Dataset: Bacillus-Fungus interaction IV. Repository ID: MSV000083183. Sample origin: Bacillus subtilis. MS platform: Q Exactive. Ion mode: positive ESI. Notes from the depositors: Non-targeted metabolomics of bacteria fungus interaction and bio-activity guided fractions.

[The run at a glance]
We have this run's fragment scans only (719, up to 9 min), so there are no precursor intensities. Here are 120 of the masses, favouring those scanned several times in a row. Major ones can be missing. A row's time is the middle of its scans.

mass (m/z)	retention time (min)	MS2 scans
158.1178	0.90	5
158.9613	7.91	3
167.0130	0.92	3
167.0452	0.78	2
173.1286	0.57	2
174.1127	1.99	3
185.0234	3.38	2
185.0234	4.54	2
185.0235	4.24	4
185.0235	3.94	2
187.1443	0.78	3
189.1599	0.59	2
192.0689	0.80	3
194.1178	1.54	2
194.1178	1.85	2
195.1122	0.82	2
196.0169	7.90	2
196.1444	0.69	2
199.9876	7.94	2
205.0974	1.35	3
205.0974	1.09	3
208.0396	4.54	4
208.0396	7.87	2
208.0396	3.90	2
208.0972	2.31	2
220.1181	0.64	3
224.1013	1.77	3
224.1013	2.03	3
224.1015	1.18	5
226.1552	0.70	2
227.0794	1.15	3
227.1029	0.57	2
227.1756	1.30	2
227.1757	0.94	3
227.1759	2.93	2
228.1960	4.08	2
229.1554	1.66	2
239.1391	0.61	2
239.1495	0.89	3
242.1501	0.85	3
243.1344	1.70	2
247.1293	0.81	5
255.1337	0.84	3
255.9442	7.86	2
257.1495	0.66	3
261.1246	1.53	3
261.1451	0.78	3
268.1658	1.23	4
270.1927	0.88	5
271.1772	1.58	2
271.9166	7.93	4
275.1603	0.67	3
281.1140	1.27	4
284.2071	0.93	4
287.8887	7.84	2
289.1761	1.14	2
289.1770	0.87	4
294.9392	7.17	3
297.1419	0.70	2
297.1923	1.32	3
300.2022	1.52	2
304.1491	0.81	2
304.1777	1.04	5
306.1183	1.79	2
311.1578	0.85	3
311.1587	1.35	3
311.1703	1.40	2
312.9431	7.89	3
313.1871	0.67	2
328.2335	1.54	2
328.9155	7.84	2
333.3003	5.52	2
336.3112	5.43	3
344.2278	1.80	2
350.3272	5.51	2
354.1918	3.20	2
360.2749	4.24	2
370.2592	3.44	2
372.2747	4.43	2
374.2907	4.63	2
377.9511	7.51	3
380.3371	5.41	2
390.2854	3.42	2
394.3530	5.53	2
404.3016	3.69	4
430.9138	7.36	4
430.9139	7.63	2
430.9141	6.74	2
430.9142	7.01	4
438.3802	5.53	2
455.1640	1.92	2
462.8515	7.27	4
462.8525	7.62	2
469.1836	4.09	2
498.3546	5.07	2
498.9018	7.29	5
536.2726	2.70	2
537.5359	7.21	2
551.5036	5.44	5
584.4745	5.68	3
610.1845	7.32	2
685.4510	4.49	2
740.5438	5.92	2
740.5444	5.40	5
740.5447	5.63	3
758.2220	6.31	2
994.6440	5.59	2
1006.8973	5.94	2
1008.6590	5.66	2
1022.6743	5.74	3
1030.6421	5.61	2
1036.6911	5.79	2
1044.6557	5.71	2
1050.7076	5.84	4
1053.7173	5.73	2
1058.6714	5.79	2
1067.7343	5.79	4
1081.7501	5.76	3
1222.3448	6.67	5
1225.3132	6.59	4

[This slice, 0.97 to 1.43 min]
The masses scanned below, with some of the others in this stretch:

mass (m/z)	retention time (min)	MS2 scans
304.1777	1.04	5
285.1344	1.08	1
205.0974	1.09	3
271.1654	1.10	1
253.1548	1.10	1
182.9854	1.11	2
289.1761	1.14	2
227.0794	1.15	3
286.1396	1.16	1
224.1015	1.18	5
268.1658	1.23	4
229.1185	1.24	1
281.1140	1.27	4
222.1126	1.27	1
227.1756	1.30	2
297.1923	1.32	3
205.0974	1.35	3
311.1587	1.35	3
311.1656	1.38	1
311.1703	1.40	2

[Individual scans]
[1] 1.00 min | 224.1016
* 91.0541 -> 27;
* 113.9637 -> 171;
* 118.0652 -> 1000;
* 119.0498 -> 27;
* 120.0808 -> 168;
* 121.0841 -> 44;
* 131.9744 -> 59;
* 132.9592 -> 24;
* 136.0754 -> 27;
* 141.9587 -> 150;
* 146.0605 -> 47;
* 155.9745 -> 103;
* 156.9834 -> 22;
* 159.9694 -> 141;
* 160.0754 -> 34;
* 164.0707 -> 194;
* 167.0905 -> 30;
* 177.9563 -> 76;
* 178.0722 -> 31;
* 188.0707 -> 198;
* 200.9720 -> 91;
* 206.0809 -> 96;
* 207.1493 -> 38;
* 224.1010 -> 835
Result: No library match. No confident formula. Fragments with one fitting formula: 120.0808 C8H10N+, 118.0652 C8H8N+. Commonly read as 120.0808 (phenylalanine immonium), though other structures fit.

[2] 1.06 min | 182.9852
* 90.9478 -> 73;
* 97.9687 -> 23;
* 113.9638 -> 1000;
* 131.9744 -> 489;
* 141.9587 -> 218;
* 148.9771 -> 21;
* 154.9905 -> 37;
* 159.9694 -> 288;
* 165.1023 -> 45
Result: Reads as inorganic or metal-containing ion. Estimated probability 0.80.

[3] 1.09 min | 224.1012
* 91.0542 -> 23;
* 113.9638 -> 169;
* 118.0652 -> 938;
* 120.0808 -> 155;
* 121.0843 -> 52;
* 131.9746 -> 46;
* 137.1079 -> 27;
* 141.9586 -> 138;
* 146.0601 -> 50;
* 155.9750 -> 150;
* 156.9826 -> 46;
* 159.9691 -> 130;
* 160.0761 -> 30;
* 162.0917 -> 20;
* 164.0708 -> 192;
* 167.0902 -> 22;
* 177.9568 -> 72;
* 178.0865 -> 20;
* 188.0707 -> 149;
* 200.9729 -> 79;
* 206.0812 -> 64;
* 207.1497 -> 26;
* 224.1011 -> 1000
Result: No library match. No confident formula. Fragments with one fitting formula: 120.0808 C8H10N+, 118.0652 C8H8N+. Commonly read as 120.0808 (phenylalanine immonium), though other structures fit.

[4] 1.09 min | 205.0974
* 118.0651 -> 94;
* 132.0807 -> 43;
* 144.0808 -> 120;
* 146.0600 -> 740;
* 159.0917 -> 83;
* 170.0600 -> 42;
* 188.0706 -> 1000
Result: Fragment formulas: 188.0706 C11H10NO2+, 146.0600 C9H8NO+. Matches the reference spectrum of Tryptophan. Formula C11H12N2O2, ion [M+H]+, structure NC(Cc1c[nH]c2ccccc12)C(=O)O. Ambiguous: O=C(O)CNCc1c[nH]c2ccccc12 fits too.

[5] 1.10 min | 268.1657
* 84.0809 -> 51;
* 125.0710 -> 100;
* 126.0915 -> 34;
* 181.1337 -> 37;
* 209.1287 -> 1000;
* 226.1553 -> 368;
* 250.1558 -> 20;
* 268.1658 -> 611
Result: Peaks explained: 226.1553 C11H20N3O2+, 209.1287 C11H17N2O2+. Ion C13H22N3O3+, likely [M+H]+ of C13H21N3O3; structure open. Estimated probability 0.95. Likely class: Carboxylic acids and derivatives.
Structure candidates for C13H21N3O3 [M+H]+, most likely first:
  CC(=O)NCCCCC1NC(=O)C2CCCN2C1=O (in silico) 21%
  none of these 79%

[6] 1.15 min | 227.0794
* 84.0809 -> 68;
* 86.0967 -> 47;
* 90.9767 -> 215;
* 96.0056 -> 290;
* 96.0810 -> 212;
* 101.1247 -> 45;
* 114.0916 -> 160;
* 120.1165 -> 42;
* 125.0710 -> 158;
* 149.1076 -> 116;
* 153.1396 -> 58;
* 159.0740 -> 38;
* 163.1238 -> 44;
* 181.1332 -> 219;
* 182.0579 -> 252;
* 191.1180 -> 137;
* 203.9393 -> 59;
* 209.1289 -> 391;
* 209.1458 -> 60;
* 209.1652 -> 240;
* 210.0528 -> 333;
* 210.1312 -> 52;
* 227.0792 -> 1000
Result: Comes out with scan 4, and together they fit one molecule, C11H12N2O2, as [M+H]+ there and [M+Na]+ here. That would make the ion C11H12N2NaO2+.

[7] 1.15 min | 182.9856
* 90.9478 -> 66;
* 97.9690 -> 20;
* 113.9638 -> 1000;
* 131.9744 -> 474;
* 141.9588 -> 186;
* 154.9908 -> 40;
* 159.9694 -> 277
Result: Reads as inorganic or metal-containing ion. Estimated probability 0.80.

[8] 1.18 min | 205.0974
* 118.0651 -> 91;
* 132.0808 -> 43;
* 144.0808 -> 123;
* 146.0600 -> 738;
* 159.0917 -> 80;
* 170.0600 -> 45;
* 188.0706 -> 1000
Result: Losses: H3N (ammonia) to 188.0706. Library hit: Tryptophan; C11H12N2O2; [M+H]+; NC(Cc1c[nH]c2ccccc12)C(=O)O. The spectrum does not separate it from O=C(O)CNCc1c[nH]c2ccccc12.

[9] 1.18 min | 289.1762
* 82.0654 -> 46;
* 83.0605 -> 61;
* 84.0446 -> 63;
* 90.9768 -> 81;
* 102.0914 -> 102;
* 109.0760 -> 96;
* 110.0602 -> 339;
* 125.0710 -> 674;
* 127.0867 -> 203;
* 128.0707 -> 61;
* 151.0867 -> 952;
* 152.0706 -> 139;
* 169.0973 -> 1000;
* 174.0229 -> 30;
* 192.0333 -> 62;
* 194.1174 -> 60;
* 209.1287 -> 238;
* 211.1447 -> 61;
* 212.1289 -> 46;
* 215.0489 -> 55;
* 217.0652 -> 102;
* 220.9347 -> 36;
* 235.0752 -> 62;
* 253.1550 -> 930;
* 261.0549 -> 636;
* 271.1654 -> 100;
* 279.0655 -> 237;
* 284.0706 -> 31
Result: Fragments: 253.1550 C13H21N2O3+, 169.0973 C8H13N2O2+, 151.0867 C8H11N2O+, 125.0710 C6H9N2O+. Ion C13H25N2O5+, likely [M+H]+ of C13H24N2O5; structure open. Estimated probability 0.97. Likely class: Organooxygen compounds.

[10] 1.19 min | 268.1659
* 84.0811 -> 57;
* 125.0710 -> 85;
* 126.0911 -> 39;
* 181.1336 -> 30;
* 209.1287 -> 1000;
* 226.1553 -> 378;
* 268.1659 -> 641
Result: Assigned product ions: 226.1553 C11H20N3O2+, 209.1287 C11H17N2O2+, 125.0710 C6H9N2O+. Ion C13H22N3O3+, likely [M+H]+ of C13H21N3O3; structure open. Estimated probability 0.95.
Structure candidates for C13H21N3O3 [M+H]+, most likely first:
  CC(=O)NCCCCC1NC(=O)C2CCCN2C1=O (in silico) 21%
  none of these 79%

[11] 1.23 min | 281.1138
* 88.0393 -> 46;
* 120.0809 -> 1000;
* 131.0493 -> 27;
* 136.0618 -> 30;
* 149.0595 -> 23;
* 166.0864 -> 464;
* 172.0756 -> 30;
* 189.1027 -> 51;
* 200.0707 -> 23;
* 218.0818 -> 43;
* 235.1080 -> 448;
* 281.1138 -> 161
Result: Assigned product ions: 235.1080 C12H15N2O3+, 189.1027 C11H13N2O+, 166.0864 C9H12NO2+, 120.0809 C8H10N+. [M+H]+ of C13H16N2O5; best candidate, uncertain: beta-aspartyl-phenylalanine, NC(CC(=O)NC(Cc1ccccc1)C(=O)O)C(=O)O. Estimated probability 0.60.
Structure candidates for C13H16N2O5 [M+H]+, most likely first:
  beta-aspartyl-phenylalanine, NC(CC(=O)NC(Cc1ccccc1)C(=O)O)C(=O)O 60%
  Asp-Phe, NC(CC(=O)O)C(=O)NC(Cc1ccccc1)C(=O)O 5%
  none of these 35%

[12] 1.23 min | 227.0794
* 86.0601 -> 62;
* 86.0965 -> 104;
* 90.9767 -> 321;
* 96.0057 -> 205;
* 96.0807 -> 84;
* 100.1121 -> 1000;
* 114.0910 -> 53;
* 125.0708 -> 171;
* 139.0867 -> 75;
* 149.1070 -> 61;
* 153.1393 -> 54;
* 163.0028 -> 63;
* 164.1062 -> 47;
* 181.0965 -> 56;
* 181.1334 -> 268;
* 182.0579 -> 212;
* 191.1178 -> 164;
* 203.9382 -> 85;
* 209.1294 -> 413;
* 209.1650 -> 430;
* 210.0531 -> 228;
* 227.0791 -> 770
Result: Comes out with scan 4, and together they fit one molecule, C11H12N2O2, as [M+H]+ there and [M+Na]+ here. So this ion is probably C11H12N2NaO2+.

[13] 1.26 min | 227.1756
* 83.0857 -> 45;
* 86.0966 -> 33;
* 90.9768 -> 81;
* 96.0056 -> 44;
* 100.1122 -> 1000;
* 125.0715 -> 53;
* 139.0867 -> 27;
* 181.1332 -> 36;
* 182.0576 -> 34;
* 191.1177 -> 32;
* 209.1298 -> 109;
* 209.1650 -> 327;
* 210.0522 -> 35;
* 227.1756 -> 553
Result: Assigned product ions: 209.1650 C12H21N2O+, 125.0715 C6H9N2O+, 100.1122 C6H14N+, 83.0857 C6H11+. Ion formula C12H23N2O2+; adduct and structure open. Estimated probability 1.00.

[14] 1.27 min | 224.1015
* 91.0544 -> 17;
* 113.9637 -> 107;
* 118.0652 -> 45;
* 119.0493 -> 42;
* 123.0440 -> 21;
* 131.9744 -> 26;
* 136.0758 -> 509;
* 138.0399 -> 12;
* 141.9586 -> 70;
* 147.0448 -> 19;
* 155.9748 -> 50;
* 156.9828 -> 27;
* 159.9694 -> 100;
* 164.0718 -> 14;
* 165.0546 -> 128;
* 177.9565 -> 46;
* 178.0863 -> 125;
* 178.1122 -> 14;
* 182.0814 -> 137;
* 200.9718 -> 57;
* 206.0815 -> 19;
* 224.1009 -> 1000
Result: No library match. No confident formula. Fragments with one fitting formula: 136.0758 C8H10NO+, 118.0652 C8H8N+. Commonly read as 136.0758 (tyrosine immonium), though other structures fit.

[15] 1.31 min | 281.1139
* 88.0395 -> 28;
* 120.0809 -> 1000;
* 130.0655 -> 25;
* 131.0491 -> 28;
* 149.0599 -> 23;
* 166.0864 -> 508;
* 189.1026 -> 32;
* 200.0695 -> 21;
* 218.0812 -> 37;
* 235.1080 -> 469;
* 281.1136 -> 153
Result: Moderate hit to Asp-Phe, NC(CC(=O)O)C(=O)NC(Cc1ccccc1)C(=O)O; C13H16N2O5 as [M+H]+. The formula is firmer than the structure.

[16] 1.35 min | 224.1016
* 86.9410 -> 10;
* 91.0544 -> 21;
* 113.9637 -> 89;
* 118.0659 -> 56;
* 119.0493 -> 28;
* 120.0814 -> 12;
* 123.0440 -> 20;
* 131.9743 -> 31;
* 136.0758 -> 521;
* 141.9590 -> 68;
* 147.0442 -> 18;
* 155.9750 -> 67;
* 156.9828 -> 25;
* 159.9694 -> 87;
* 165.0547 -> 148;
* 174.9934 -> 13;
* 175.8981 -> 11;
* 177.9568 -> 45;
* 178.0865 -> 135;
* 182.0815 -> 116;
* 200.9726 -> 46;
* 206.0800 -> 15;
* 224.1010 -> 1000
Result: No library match. No confident formula. Fragments with one fitting formula: 136.0758 C8H10NO+. Commonly read as 136.0758 (tyrosine immonium), though other structures fit.

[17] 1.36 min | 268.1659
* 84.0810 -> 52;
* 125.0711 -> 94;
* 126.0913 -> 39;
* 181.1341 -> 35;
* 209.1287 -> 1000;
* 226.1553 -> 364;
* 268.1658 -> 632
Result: Fragments: 226.1553 C11H20N3O2+, 209.1287 C11H17N2O2+, 125.0711 C6H9N2O+. Ion C13H22N3O3+, likely [M+H]+ of C13H21N3O3; structure open. Estimated probability 0.95. Likely class: Carboxylic acids and derivatives.
Structure candidates for C13H21N3O3 [M+H]+, most likely first:
  CC(=O)NCCCCC1NC(=O)C2CCCN2C1=O (in silico) 21%
  none of these 79%

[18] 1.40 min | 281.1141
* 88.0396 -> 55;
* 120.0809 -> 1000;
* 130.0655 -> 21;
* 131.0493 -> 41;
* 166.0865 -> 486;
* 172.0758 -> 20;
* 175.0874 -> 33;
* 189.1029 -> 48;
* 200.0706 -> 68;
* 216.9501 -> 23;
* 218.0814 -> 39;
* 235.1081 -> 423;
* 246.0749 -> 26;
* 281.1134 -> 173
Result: Fragment formulas: 235.1081 C12H15N2O3+, 166.0865 C9H12NO2+, 120.0809 C8H10N+. Level 2: Asp-Phe | C13H16N2O5 | [M+H]+ | NC(CC(=O)O)C(=O)NC(Cc1ccccc1)C(=O)O

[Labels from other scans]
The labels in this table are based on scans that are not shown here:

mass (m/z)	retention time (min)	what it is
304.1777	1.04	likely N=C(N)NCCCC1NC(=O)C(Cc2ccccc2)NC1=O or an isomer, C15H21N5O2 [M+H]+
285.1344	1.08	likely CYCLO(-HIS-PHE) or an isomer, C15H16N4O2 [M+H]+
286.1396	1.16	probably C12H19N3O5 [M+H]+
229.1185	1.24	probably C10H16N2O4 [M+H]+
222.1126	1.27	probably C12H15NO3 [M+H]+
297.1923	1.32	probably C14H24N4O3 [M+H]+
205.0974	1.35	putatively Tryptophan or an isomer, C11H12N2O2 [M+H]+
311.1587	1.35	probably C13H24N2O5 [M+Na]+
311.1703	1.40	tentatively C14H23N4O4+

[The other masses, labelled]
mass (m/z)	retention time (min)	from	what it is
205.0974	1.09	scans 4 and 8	putatively Tryptophan or an isomer, C11H12N2O2 [M+H]+
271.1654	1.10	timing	probably [M+H-H2O]+ of the molecule that gives 289.1761 (C13H24N2O5)
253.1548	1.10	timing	probably [M+H-2H2O]+ of the molecule that gives 289.1761 (C13H24N2O5)
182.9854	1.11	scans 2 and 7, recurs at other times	probably an inorganic or metal-containing ion (perhaps background, or a peak's tail)
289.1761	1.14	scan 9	probably C13H24N2O5 [M+H]+
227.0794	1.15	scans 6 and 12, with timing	probably [M+Na]+ of the molecule that gives 205.0974 (putatively Tryptophan or an isomer)
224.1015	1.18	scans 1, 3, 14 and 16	unassigned
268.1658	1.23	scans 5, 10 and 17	probably C13H21N3O3 [M+H]+
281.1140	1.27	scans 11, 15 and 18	putatively Asp-Phe, C13H16N2O5 [M+H]+
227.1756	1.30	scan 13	C12H23N2O2+
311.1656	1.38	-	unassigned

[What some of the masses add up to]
- At 1.09 min, 2 masses probably come from one molecule, putatively Tryptophan or an isomer (C11H12N2O2): 205.0974 [M+H]+ and 227.0794 [M+Na]+.
- At 1.14 min, 3 masses probably come from one molecule, C13H24N2O5: 289.1761 [M+H]+, 271.1654 [M+H-H2O]+ and 253.1548 [M+H-2H2O]+.